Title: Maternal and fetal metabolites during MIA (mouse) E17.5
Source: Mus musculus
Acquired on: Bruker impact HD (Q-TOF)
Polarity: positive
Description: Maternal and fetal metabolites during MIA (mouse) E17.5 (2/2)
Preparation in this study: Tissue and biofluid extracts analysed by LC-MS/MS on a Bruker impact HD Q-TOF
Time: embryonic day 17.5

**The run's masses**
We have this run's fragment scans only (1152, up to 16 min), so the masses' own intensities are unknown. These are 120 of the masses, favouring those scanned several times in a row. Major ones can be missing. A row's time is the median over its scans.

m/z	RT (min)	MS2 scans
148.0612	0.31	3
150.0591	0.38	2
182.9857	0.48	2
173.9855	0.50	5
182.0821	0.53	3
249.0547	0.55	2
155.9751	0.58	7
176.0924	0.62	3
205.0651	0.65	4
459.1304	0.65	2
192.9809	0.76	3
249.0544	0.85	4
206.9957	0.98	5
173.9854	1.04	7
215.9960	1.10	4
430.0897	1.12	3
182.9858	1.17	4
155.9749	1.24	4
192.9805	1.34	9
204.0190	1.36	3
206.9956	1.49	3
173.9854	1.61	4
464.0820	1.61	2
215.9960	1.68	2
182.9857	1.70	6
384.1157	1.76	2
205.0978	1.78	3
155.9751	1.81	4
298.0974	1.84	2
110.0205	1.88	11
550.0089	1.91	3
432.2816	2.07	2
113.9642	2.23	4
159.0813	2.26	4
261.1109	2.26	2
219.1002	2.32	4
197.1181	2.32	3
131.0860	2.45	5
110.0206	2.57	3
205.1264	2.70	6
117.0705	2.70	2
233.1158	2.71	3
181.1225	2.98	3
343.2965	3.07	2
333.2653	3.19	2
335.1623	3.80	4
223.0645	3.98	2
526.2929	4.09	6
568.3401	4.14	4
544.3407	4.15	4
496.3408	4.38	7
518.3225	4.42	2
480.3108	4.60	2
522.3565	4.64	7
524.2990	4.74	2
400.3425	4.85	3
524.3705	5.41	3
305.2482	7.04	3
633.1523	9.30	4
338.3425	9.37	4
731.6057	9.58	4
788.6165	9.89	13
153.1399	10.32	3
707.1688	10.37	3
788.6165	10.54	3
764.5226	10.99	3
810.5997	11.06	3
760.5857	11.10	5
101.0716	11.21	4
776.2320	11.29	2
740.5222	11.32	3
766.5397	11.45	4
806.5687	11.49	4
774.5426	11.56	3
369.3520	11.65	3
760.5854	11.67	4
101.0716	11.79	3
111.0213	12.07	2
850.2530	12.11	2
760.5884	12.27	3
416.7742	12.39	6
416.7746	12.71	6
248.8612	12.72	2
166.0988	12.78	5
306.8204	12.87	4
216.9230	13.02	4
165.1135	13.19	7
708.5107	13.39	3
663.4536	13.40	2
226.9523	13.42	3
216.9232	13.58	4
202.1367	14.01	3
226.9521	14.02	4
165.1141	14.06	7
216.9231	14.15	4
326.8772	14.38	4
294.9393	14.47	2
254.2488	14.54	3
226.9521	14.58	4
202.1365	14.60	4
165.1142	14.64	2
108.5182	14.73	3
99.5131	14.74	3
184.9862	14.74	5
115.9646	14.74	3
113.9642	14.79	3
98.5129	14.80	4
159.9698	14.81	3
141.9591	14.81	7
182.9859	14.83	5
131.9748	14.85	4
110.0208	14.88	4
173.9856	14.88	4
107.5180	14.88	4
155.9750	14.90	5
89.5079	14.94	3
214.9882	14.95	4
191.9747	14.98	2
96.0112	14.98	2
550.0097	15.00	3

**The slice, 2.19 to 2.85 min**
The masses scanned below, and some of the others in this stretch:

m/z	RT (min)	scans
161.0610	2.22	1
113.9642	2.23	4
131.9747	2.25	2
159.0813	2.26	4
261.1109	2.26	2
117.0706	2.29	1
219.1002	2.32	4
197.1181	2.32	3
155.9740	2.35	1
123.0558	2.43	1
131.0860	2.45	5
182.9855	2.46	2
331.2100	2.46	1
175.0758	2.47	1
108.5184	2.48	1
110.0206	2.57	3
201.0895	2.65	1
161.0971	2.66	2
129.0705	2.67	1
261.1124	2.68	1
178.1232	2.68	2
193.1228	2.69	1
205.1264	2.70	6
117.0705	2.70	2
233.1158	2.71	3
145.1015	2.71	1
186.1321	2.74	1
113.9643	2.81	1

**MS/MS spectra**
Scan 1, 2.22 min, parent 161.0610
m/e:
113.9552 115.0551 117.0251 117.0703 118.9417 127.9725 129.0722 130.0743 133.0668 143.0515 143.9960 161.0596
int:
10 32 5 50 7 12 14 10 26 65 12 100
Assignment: Mass differences fit H2O to 143.0515, CO to 133.0668, CO2 to 117.0703, CH2O2 to 115.0551. No confident formula. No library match.

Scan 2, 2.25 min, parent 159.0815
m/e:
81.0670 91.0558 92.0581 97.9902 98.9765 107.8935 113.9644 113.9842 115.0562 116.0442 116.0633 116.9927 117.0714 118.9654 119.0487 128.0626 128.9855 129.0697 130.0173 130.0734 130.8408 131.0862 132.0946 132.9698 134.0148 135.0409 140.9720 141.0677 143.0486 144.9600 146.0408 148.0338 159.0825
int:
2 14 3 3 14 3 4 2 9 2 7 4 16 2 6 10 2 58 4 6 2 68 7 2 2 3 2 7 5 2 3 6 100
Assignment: Mass differences fit CO to 131.0862, CH2O to 129.0697, C2H2O to 117.0714. Ranked ion formulas (unconfirmed): C11H11O+, score 0.88. Top candidate: [M+H]+ of C11H10O. If C11H11O+: fragment formulas: 143.0486 C10H7O+, 131.0862 C10H11+, 129.0697 C10H9+, 119.0487 C8H7O+. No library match.

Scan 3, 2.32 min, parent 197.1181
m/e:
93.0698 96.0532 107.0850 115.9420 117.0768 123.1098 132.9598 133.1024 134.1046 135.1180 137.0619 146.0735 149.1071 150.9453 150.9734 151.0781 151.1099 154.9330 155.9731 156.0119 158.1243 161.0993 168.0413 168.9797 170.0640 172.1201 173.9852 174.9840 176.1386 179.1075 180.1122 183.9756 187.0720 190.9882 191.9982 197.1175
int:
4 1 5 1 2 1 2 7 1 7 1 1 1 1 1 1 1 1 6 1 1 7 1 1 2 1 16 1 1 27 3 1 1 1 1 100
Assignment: Likely Loliolide, CC1(C)CC(O)CC2(C)OC(=O)C=C12 (C11H16O3, [M+H]+). Confidence 0.85.
Peak assignments:
  93.0698 C7H9+
  107.0850 C8H11+ loss of C3H6O3
  133.1024 C10H13+ loss of CH2O2 + H2O
  135.1180 C10H15+ loss of CH2O3
  179.1075 C11H15O2+ loss of H2O
  197.1175 C11H17O3+ precursor
Ranked candidates for C11H16O3 [M+H]+:
  Loliolide, CC1(C)CC(O)CC2(C)OC(=O)C=C12, p=0.85
  something else, p=0.15

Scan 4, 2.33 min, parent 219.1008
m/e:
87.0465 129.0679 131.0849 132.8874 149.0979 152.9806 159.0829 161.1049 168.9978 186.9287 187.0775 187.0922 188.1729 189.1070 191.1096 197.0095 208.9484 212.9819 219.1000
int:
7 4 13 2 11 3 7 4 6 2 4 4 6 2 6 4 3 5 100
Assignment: Comes out with scan 3, and the two masses fit one molecule, C11H16O3, as [M+H]+ there and [M+Na]+ here. The ion is then C11H16NaO3+.

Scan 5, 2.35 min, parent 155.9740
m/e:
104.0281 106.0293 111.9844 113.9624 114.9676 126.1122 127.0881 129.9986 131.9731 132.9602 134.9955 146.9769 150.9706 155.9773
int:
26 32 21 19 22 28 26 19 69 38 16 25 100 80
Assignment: Mass differences fit C2H2O to 113.9624, CO2 to 111.9844. No confident formula. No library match.

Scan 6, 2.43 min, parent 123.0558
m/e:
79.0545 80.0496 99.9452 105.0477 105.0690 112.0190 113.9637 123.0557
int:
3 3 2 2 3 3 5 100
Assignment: Ion C6H7N2O+, likely [M+H]+ of C6H6N2O; structure open.

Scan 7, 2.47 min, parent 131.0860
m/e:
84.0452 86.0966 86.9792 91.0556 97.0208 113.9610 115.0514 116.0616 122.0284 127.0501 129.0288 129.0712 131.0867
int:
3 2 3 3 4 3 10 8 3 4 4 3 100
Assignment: No confident formula. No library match.

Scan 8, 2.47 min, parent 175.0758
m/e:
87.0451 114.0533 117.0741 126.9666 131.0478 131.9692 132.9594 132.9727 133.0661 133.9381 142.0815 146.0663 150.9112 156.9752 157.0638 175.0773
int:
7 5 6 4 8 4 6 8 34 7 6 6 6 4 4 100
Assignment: Mass differences fit C2H2O to 133.0661. No confident formula. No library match.

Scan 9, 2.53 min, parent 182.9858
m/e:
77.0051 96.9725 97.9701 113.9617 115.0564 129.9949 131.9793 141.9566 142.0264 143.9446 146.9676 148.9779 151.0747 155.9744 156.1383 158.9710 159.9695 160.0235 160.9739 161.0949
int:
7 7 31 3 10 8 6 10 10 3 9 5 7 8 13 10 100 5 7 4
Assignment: Reads as inorganic or metal-containing ion. This scan alone may not settle the call. Confidence 0.75.

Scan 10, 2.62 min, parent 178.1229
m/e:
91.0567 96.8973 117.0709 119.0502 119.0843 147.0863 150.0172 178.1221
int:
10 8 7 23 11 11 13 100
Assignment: The ion is C11H16NO+.

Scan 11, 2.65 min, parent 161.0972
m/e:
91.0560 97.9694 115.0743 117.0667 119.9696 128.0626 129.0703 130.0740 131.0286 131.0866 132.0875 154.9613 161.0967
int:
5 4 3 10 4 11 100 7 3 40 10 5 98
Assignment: Mass differences fit CH2O to 131.0866, CH4O to 129.0703. Ranked ion formulas (unconfirmed): C11H13O+, score 0.81. If C11H13O+: fragments: 131.0866 C10H11+, 129.0703 C10H9+. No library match.

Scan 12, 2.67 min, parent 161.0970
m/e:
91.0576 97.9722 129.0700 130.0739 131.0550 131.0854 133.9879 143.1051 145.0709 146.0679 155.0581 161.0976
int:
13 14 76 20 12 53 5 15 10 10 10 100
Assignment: Mass differences fit CH2O to 131.0854, CH4O to 129.0700. Ranked ion formulas (unconfirmed): C11H13O+, score 0.32. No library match.

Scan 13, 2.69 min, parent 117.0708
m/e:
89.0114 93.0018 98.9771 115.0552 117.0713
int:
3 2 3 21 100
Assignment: The ion is C9H9+. This scan alone may not settle the call.

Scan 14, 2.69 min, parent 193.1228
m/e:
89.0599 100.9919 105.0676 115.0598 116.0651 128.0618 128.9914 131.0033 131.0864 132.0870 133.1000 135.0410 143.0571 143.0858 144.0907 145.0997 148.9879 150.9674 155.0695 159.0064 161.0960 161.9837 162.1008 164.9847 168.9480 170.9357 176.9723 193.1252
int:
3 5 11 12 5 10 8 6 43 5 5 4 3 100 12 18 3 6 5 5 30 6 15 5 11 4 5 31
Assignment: Ion formula probably C12H17O2+. This ion alone may not settle the call. Confidence 0.81.
Peak assignments:
  131.0864 C10H11+ loss of C2H6O2
  133.1000 C10H13+ loss of C2H4O2
  143.0858 C11H11+
  161.0960 C11H13O+ loss of CH4O

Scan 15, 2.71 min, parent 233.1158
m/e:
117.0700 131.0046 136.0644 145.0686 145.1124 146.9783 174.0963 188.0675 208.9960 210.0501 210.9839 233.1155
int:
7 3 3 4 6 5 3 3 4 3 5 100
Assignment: The ion is C12H18NaO3+. This ion alone may not settle the call.

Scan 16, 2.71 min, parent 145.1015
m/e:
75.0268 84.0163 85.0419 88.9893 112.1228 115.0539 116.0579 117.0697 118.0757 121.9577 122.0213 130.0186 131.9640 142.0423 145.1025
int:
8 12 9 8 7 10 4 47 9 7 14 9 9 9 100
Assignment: Ion formula probably C11H13+.

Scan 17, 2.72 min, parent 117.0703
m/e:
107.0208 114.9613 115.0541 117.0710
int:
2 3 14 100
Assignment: The ion is C9H9+.

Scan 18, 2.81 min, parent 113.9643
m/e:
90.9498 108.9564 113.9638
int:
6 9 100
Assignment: Reads as inorganic or metal-containing ion. Confidence 0.80.

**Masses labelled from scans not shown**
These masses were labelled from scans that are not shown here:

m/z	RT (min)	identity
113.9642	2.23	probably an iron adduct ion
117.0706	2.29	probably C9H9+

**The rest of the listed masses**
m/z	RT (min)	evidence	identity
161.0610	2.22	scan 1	no label
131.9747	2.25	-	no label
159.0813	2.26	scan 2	no label
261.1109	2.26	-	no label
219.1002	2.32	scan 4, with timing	probably [M+Na]+ of the molecule that gives 197.1181 (likely Loliolide)
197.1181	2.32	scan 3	likely Loliolide, C11H16O3 [M+H]+
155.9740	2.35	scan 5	no label
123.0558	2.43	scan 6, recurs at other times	probably C6H6N2O [M+H]+ (perhaps background, or a peak's tail)
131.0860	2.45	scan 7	no label
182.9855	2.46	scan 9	probably an inorganic or metal-containing ion
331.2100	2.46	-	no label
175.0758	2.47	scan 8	no label
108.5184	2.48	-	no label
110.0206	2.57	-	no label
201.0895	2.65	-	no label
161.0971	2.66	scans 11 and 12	no label
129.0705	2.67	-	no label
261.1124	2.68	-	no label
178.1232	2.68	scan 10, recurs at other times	probably C11H16NO+ (perhaps background, or a peak's tail)
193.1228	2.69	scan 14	tentatively C12H17O2+
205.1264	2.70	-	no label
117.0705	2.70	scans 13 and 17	probably C9H9+
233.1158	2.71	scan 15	probably C12H18NaO3+
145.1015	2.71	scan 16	tentatively C11H13+
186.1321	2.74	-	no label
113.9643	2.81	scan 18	probably an inorganic or metal-containing ion

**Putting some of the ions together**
- At 2.32 min, 2 masses probably come from one molecule, likely Loliolide (C11H16O3): 197.1181 [M+H]+ and 219.1002 [M+Na]+.